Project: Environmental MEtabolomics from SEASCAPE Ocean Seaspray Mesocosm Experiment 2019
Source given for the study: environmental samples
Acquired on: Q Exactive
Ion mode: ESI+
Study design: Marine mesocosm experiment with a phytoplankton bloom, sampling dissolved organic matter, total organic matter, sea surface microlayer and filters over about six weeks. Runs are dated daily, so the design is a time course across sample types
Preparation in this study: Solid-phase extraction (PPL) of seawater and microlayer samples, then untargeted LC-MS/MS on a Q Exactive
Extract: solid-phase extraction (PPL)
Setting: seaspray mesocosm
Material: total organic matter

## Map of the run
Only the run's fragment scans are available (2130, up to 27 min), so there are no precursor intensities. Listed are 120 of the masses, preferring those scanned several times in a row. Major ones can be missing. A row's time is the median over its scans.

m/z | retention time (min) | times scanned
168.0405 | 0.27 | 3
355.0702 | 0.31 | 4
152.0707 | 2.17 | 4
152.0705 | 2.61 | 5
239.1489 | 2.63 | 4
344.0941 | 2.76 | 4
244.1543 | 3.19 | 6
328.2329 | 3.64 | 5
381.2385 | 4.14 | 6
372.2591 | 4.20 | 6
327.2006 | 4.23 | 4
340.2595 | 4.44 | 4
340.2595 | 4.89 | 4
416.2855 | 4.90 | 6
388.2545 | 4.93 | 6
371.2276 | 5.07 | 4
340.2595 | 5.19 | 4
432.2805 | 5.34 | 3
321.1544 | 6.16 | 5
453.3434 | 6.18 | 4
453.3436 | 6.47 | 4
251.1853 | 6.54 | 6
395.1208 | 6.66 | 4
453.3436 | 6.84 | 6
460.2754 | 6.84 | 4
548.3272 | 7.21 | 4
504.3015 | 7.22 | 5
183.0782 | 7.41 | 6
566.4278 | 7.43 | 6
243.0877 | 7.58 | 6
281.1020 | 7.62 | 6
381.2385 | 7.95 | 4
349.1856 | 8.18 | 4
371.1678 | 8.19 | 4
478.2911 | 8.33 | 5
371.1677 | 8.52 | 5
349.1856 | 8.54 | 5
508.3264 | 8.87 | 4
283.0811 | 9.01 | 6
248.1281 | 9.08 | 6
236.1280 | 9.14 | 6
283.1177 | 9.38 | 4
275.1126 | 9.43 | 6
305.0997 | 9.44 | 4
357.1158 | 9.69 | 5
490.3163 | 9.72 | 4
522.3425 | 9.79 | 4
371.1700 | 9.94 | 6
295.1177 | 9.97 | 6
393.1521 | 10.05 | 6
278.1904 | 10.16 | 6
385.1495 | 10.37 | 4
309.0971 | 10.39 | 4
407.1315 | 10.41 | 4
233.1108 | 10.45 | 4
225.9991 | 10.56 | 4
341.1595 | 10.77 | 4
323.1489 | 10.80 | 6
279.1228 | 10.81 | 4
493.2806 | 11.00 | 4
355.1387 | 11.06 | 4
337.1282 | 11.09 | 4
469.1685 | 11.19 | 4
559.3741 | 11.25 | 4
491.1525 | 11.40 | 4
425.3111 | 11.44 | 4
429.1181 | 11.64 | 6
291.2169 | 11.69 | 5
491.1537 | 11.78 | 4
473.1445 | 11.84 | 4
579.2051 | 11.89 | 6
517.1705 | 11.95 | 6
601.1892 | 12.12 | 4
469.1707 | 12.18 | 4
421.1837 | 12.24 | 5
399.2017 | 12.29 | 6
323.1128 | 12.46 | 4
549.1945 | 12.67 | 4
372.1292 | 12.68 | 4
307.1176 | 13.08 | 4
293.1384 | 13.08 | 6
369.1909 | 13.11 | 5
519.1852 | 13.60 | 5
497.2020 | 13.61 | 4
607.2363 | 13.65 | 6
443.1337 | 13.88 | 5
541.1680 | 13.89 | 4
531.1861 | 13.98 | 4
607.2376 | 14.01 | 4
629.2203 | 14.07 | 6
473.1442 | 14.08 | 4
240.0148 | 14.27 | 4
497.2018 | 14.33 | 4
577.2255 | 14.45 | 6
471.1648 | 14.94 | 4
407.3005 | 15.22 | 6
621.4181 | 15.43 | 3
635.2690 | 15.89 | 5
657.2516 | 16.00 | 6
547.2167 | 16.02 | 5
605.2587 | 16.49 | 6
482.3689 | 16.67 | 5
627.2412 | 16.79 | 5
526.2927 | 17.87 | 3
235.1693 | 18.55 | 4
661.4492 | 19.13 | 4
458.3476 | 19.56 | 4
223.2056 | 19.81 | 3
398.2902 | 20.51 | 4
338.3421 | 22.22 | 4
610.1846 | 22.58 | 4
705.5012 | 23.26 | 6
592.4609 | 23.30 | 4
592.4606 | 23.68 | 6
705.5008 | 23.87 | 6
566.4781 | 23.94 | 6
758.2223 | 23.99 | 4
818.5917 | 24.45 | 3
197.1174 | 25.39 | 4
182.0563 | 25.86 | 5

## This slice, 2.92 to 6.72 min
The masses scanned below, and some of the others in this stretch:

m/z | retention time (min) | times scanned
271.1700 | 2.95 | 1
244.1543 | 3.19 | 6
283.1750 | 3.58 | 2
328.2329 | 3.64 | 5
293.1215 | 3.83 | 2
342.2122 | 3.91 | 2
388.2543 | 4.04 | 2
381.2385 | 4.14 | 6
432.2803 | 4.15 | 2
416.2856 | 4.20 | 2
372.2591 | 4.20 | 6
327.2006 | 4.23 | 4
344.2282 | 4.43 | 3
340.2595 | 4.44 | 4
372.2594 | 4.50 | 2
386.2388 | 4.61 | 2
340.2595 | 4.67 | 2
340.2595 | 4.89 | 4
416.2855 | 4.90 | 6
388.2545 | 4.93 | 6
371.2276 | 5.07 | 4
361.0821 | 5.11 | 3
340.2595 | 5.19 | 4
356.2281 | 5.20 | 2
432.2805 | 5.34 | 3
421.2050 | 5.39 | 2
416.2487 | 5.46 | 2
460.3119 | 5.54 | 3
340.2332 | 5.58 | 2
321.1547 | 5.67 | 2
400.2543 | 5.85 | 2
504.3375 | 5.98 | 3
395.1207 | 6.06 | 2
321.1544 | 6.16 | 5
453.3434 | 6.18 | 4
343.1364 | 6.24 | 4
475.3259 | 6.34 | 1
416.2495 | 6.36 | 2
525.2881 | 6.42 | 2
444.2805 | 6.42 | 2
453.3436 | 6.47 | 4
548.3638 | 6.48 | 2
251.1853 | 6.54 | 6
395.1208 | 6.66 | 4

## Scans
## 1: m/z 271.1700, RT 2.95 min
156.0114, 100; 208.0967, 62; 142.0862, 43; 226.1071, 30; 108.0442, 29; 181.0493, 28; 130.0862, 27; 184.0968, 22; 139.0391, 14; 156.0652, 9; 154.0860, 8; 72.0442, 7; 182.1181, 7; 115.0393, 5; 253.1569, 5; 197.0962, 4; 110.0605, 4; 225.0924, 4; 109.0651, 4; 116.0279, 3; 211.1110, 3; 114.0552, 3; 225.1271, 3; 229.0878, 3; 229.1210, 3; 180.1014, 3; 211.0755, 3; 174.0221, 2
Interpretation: No annotation.

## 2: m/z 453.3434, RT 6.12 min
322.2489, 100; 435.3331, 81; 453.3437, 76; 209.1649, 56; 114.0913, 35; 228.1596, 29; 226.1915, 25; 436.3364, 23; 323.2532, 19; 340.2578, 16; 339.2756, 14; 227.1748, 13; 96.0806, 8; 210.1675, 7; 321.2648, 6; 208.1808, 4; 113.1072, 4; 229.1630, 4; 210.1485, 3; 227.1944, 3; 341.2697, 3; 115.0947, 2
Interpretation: The ion is C24H45N4O4+.
Assigned peaks: 453.3437 = precursor; 435.3331 = C24H43N4O3+ (loss of H2O); 339.2756 = C18H35N4O2+ (loss of C6H10O2); 322.2489 = C18H32N3O2+ (loss of C6H13NO2); 321.2648 = C18H33N4O+ (loss of C6H12O3); 228.1596 = C12H22NO3+; 227.1748 = C12H23N2O2+; 226.1915 = C12H24N3O+; 209.1649 = C12H21N2O+; 208.1808 = C12H22N3+; 114.0913 = C6H12NO+; 96.0806 = C6H10N+

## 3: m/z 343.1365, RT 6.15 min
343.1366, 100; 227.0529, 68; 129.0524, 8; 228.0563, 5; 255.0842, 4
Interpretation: C14H24NaO8+; most likely C14H24O8 as [M+Na]+. No structure assigned.
Assigned peaks: 343.1366 = precursor; 255.0842 = C10H16NaO6+ (loss of C4H8O2); 227.0529 = C8H12NaO6+ (loss of C6H12O2); 129.0524 = C4H10NaO3+

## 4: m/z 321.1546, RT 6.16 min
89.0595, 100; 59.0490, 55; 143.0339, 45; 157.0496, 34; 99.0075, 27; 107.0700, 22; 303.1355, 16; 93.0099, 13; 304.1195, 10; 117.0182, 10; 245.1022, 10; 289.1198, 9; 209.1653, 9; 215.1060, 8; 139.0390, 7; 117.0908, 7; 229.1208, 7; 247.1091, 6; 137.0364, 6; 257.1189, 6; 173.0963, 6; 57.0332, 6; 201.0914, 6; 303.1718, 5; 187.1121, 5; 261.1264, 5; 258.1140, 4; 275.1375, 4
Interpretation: C14H25O8+; most likely C14H24O8 as [M+H]+. No structure assigned.
Possible structures for C14H24O8 [M+H]+ (probability): 0.18 bis[2-(2-methoxyethoxy)ethyl] (Z)-but-2-enedioate, COCCOCCOC(=O)C=CC(=O)OCCOCCOC; 0.82 not listed
Assigned peaks: 245.1022 = C11H17O6+ (loss of C3H8O2); 201.0914 = C13H13O2+; 187.1121 = C13H15O+; 173.0963 = C12H13O+; 157.0496 = C7H9O4+ (loss of C7H16O4); 143.0339 = C6H7O4+ (loss of C8H18O4); 139.0390 = C7H7O3+; 117.0908 = C6H13O2+; 117.0182 = C4H5O4+; 107.0700 = C4H11O3+; 99.0075 = C4H3O3+; 89.0595 = C4H9O2+; 59.0490 = C3H7O+; 57.0332 = C3H5O+

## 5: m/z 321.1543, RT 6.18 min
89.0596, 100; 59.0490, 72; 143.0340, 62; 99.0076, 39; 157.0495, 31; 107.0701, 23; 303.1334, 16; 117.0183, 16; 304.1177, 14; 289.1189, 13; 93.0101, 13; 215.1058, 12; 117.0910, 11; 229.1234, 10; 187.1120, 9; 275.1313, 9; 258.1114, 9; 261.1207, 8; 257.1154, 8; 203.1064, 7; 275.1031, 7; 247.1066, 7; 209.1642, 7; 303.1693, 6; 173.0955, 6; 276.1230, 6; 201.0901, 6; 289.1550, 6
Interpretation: C14H25O8+; most likely C14H24O8 as [M+H]+. No structure assigned.
Possible structures for C14H24O8 [M+H]+ (probability): 0.18 bis[2-(2-methoxyethoxy)ethyl] (Z)-but-2-enedioate, COCCOCCOC(=O)C=CC(=O)OCCOCCOC; 0.82 not listed
Assigned peaks: 203.1064 = C13H15O2+; 201.0901 = C13H13O2+; 187.1120 = C13H15O+; 173.0955 = C12H13O+; 157.0495 = C7H9O4+ (loss of C7H16O4); 143.0340 = C6H7O4+ (loss of C8H18O4); 117.0910 = C6H13O2+; 117.0183 = C4H5O4+; 107.0701 = C4H11O3+; 99.0076 = C4H3O3+; 89.0596 = C4H9O2+; 59.0490 = C3H7O+

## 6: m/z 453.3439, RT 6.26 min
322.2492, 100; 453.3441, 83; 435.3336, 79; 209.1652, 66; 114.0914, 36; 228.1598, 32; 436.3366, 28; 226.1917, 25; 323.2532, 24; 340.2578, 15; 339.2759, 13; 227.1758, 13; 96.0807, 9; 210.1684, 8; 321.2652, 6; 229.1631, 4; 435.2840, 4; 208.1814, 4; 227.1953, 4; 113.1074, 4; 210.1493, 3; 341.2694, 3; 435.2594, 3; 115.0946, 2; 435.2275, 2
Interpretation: The ion is C24H45N4O4+.
Assigned peaks: 453.3441 = precursor; 435.3336 = C24H43N4O3+ (loss of H2O); 339.2759 = C18H35N4O2+ (loss of C6H10O2); 322.2492 = C18H32N3O2+ (loss of C6H13NO2); 321.2652 = C18H33N4O+ (loss of C6H12O3); 228.1598 = C12H22NO3+; 227.1758 = C12H23N2O2+; 226.1917 = C12H24N3O+; 209.1652 = C12H21N2O+; 208.1814 = C12H22N3+; 114.0914 = C6H12NO+; 96.0807 = C6H10N+

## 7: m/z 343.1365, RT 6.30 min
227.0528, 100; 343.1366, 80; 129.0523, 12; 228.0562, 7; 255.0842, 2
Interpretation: C14H24NaO8+; most likely C14H24O8 as [M+Na]+. No structure assigned.
Assigned peaks: 343.1366 = precursor; 227.0528 = C8H12NaO6+ (loss of C6H12O2); 129.0523 = C4H10NaO3+

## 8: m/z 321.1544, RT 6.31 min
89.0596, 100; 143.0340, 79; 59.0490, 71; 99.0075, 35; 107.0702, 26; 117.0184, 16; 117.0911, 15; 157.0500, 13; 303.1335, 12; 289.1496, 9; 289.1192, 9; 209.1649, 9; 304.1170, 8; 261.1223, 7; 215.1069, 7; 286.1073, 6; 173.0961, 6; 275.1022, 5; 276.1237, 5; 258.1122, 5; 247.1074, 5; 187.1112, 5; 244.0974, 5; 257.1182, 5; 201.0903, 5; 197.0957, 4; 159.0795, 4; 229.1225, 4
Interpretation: C14H25O8+; most likely C14H24O8 as [M+H]+. No structure assigned.
Possible structures for C14H24O8 [M+H]+ (probability): 0.18 bis[2-(2-methoxyethoxy)ethyl] (Z)-but-2-enedioate, COCCOCCOC(=O)C=CC(=O)OCCOCCOC; 0.82 not listed
Assigned peaks: 201.0903 = C13H13O2+; 187.1112 = C13H15O+; 173.0961 = C12H13O+; 159.0795 = C11H11O+; 157.0500 = C7H9O4+ (loss of C7H16O4); 143.0340 = C6H7O4+ (loss of C8H18O4); 117.0911 = C6H13O2+; 117.0184 = C4H5O4+; 107.0702 = C4H11O3+; 99.0075 = C4H3O3+; 89.0596 = C4H9O2+; 59.0490 = C3H7O+

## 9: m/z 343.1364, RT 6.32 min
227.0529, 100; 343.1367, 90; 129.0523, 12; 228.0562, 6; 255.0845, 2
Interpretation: C14H24NaO8+; most likely C14H24O8 as [M+Na]+. No structure assigned.
Assigned peaks: 343.1367 = precursor; 227.0529 = C8H12NaO6+ (loss of C6H12O2); 129.0523 = C4H10NaO3+

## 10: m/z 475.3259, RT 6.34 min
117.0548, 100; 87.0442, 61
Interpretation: Tentatively O=C1CCCCCNC(=O)CCCCCNC(=O)CCCCCNC(=O)CCCCCN1 (C24H44N4O4, [M+Na]+). This ion alone may not settle the call.
Assigned peaks: 117.0548 = C5H9O3+; 87.0442 = C4H7O2+

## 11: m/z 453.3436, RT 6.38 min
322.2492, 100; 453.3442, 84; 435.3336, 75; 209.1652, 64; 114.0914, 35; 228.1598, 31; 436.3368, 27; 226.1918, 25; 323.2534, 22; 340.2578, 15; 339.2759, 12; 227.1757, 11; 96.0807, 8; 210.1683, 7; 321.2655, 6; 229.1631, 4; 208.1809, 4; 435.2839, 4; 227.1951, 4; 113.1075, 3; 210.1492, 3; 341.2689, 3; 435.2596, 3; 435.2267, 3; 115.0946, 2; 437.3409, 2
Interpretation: The ion is C24H45N4O4+.
Assigned peaks: 453.3442 = precursor; 435.3336 = C24H43N4O3+ (loss of H2O); 339.2759 = C18H35N4O2+ (loss of C6H10O2); 322.2492 = C18H32N3O2+ (loss of C6H13NO2); 321.2655 = C18H33N4O+ (loss of C6H12O3); 228.1598 = C12H22NO3+; 227.1757 = C12H23N2O2+; 226.1918 = C12H24N3O+; 209.1652 = C12H21N2O+; 114.0914 = C6H12NO+; 96.0807 = C6H10N+

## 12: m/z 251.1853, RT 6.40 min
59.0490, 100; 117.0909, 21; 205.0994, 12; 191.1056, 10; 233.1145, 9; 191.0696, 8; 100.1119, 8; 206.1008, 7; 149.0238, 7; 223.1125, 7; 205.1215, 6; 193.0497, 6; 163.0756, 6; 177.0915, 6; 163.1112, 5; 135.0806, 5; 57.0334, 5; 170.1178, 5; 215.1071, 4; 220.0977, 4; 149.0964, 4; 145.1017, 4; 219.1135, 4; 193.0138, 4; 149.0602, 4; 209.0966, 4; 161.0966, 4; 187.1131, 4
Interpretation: C12H27O5+; most likely C12H26O5 as [M+H]+. No structure assigned.
Possible structures for C12H26O5 [M+H]+ (probability): 0.48 Tetrapropylene glycol, CC(O)COC(C)COC(C)COC(C)CO; 0.04 CC(O)COC(C)COCC(C)OCC(C)O; 0.48 not listed
Assigned peaks: 163.1112 = C11H15O+; 149.0964 = C10H13O+; 135.0806 = C9H11O+; 117.0909 = C6H13O2+ (loss of C6H14O3); 59.0490 = C3H7O+ (loss of C9H20O4); 57.0334 = C3H5O+

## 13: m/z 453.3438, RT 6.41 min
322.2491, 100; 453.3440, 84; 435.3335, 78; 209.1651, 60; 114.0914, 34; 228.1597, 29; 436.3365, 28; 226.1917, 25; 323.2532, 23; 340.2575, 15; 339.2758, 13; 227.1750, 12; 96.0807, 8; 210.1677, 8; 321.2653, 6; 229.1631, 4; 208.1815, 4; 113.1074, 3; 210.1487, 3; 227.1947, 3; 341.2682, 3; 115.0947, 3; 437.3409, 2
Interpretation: The ion is C24H45N4O4+.
Assigned peaks: 453.3440 = precursor; 435.3335 = C24H43N4O3+ (loss of H2O); 339.2758 = C18H35N4O2+ (loss of C6H10O2); 322.2491 = C18H32N3O2+ (loss of C6H13NO2); 321.2653 = C18H33N4O+ (loss of C6H12O3); 228.1597 = C12H22NO3+; 227.1750 = C12H23N2O2+; 226.1917 = C12H24N3O+; 209.1651 = C12H21N2O+; 208.1815 = C12H22N3+; 114.0914 = C6H12NO+; 96.0807 = C6H10N+

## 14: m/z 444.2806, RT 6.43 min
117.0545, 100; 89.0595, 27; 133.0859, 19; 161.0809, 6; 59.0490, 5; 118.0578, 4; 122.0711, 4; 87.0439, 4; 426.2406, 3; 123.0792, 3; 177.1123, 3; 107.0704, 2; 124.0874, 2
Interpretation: C19H42NO10+; most likely C19H38O10 as [M+NH4]+. No structure assigned. Likely class: Carboxylic acids and derivatives.
Assigned peaks: 161.0809 = C7H13O4+; 133.0859 = C6H13O3+; 117.0545 = C5H9O3+; 89.0595 = C4H9O2+; 87.0439 = C4H7O2+; 59.0490 = C3H7O+

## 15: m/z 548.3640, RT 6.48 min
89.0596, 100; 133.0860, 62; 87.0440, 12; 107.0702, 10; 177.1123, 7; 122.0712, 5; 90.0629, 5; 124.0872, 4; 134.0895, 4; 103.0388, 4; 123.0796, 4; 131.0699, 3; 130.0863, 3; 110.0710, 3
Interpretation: C24H54NO12+; most likely C24H50O12 as [M+NH4]+. No structure assigned.
Possible structures for C24H50O12 [M+NH4]+ (probability): 0.13 CCOCCOCCOCCOCCOCCOCCOCCOCCOCCOCCOCCO (in silico); 0.87 not listed
Assigned peaks: 177.1123 = C8H17O4+; 133.0860 = C6H13O3+; 107.0702 = C4H11O3+; 103.0388 = C4H7O3+; 89.0596 = C4H9O2+; 87.0440 = C4H7O2+

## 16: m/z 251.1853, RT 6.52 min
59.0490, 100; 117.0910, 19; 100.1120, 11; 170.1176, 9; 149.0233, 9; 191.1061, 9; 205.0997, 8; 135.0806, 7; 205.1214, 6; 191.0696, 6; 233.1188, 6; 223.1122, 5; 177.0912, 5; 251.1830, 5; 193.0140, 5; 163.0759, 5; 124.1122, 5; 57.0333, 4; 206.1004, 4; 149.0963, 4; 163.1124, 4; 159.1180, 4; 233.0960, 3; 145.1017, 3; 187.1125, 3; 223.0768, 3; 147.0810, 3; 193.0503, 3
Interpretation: C12H27O5+; most likely C12H26O5 as [M+H]+. No structure assigned.
Possible structures for C12H26O5 [M+H]+ (probability): 0.48 Tetrapropylene glycol, CC(O)COC(C)COC(C)COC(C)CO; 0.05 CC(O)COC(C)COCC(C)OCC(C)O; 0.47 not listed
Assigned peaks: 251.1830 = precursor; 135.0806 = C9H11O+; 117.0910 = C6H13O2+ (loss of C6H14O3); 59.0490 = C3H7O+ (loss of C9H20O4); 57.0333 = C3H5O+

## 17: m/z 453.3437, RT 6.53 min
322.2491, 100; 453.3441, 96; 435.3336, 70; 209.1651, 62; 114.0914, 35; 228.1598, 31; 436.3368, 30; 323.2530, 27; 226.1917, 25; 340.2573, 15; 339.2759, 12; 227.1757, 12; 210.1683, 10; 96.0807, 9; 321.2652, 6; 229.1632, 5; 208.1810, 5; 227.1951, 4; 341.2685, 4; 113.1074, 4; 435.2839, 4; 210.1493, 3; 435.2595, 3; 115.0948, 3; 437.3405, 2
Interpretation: The ion is C24H45N4O4+.
Assigned peaks: 453.3441 = precursor; 435.3336 = C24H43N4O3+ (loss of H2O); 339.2759 = C18H35N4O2+ (loss of C6H10O2); 322.2491 = C18H32N3O2+ (loss of C6H13NO2); 321.2652 = C18H33N4O+ (loss of C6H12O3); 228.1598 = C12H22NO3+; 227.1757 = C12H23N2O2+; 226.1917 = C12H24N3O+; 209.1651 = C12H21N2O+; 208.1810 = C12H22N3+; 114.0914 = C6H12NO+; 96.0807 = C6H10N+

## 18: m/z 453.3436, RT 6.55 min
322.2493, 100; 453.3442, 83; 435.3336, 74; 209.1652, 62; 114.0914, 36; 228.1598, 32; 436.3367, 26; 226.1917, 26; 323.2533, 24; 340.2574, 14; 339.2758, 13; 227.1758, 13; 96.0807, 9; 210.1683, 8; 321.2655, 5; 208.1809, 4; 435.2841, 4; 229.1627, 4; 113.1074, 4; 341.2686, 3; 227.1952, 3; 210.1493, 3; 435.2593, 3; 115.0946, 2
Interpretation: The ion is C24H45N4O4+.
Assigned peaks: 453.3442 = precursor; 435.3336 = C24H43N4O3+ (loss of H2O); 339.2758 = C18H35N4O2+ (loss of C6H10O2); 322.2493 = C18H32N3O2+ (loss of C6H13NO2); 321.2655 = C18H33N4O+ (loss of C6H12O3); 228.1598 = C12H22NO3+; 227.1758 = C12H23N2O2+; 226.1917 = C12H24N3O+; 209.1652 = C12H21N2O+; 208.1809 = C12H22N3+; 114.0914 = C6H12NO+; 96.0807 = C6H10N+

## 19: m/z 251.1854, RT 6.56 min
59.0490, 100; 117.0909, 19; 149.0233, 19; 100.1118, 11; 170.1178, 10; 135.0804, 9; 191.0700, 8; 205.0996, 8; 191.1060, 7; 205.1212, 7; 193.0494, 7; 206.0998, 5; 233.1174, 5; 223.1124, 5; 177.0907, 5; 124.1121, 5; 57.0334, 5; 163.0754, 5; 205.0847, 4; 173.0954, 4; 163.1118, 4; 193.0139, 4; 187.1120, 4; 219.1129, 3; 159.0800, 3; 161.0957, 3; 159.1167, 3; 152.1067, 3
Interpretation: C12H27O5+; most likely C12H26O5 as [M+H]+. No structure assigned. Likely class: Organooxygen compounds.
Possible structures for C12H26O5 [M+H]+ (probability): 0.48 Tetrapropylene glycol, CC(O)COC(C)COC(C)COC(C)CO; 0.07 CC(O)COCC(C)OC(C)COCC(C)O; 0.04 CC(O)COC(C)COCC(C)OCC(C)O; 0.04 1-[2-[2-(2-hydroxypropoxy)propoxy]propoxy]propan-2-ol, CC(O)COCC(C)OCC(C)OCC(C)O; 0.37 not listed
Assigned peaks: 135.0804 = C9H11O+; 117.0909 = C6H13O2+ (loss of C6H14O3); 59.0490 = C3H7O+ (loss of C9H20O4); 57.0334 = C3H5O+

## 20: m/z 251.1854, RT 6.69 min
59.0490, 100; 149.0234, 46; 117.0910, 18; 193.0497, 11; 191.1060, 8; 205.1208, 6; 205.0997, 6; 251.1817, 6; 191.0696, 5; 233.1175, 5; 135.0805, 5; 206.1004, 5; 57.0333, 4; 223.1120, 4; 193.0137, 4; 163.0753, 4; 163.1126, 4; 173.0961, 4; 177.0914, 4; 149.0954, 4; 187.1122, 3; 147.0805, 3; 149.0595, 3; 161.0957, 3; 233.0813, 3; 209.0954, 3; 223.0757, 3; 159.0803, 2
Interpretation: C12H27O5+; most likely C12H26O5 as [M+H]+. No structure assigned. Likely class: Organooxygen compounds.
Possible structures for C12H26O5 [M+H]+ (probability): 0.48 Tetrapropylene glycol, CC(O)COC(C)COC(C)COC(C)CO; 0.07 CC(O)COCC(C)OC(C)COCC(C)O; 0.04 CC(O)COC(C)COCC(C)OCC(C)O; 0.04 1-[2-[2-(2-hydroxypropoxy)propoxy]propoxy]propan-2-ol, CC(O)COCC(C)OCC(C)OCC(C)O; 0.37 not listed
Assigned peaks: 163.1126 = C11H15O+; 135.0805 = C9H11O+; 117.0910 = C6H13O2+ (loss of C6H14O3); 59.0490 = C3H7O+ (loss of C9H20O4); 57.0333 = C3H5O+

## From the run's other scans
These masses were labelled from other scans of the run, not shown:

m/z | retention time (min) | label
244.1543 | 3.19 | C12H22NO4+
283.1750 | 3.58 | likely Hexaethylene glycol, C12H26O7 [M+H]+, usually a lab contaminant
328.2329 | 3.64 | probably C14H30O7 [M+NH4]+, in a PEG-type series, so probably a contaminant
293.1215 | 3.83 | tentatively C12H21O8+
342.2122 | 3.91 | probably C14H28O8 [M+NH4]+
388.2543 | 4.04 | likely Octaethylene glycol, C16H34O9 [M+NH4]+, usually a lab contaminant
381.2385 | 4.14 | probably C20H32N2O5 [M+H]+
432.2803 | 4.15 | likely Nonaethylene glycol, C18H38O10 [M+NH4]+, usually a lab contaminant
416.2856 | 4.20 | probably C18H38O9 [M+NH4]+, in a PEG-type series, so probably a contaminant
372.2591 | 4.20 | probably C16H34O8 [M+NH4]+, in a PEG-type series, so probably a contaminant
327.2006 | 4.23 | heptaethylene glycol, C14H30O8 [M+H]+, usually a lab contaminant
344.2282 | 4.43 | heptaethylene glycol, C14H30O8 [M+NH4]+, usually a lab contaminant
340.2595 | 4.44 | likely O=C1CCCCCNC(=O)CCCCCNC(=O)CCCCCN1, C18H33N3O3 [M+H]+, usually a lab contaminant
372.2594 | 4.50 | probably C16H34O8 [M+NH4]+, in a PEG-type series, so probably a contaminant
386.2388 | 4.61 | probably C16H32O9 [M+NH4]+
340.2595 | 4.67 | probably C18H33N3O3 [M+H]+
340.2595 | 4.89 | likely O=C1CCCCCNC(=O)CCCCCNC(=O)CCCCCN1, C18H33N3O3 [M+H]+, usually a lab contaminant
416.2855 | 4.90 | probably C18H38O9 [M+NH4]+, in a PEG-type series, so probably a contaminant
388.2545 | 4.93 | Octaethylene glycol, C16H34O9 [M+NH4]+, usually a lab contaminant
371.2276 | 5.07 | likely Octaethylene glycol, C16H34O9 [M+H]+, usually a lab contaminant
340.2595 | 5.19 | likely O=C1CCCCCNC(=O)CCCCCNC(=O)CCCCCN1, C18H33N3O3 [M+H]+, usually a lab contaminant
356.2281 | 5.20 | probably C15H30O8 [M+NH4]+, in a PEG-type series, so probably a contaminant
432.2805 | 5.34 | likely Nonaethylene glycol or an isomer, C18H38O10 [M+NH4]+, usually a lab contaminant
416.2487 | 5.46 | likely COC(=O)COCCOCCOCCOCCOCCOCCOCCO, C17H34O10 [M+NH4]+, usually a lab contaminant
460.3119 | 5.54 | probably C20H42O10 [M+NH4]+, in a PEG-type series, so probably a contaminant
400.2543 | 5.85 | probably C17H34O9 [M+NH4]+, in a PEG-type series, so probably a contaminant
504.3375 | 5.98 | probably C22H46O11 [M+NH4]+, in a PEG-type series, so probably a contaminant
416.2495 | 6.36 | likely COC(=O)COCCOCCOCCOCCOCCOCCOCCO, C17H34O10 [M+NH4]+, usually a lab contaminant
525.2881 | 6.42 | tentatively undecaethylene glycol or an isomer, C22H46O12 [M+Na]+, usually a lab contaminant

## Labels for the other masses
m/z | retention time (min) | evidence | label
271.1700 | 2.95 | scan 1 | unknown
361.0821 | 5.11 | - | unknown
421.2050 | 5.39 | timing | probably [M+Na]+ of the molecule that gives 416.2487 (likely COC(=O)COCCOCCOCCOCCOCCOCCOCCO), usually a lab contaminant
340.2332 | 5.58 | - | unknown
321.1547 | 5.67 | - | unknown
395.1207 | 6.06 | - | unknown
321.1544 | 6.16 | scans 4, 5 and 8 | probably C14H24O8 [M+H]+
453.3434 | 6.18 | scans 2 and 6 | C24H45N4O4+
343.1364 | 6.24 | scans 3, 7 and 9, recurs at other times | probably C14H24O8 [M+Na]+ (perhaps background, or a peak's tail)
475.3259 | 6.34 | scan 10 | tentatively O=C1CCCCCNC(=O)CCCCCNC(=O)CCCCCNC(=O)CCCCCN1, C24H44N4O4 [M+Na]+, usually a lab contaminant
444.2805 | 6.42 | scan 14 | probably C19H38O10 [M+NH4]+, in a PEG-type series, so probably a contaminant
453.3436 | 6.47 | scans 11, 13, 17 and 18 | C24H45N4O4+
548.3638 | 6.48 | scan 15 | probably C24H50O12 [M+NH4]+, in a PEG-type series, so probably a contaminant
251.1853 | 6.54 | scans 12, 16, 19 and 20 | probably C12H26O5 [M+H]+
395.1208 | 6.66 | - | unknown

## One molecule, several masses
- At 5.46 min, 2 masses probably come from one molecule, likely COC(=O)COCCOCCOCCOCCOCCOCCOCCO (C17H34O10), usually a lab contaminant: 416.2487 [M+NH4]+ and 421.2050 [M+Na]+.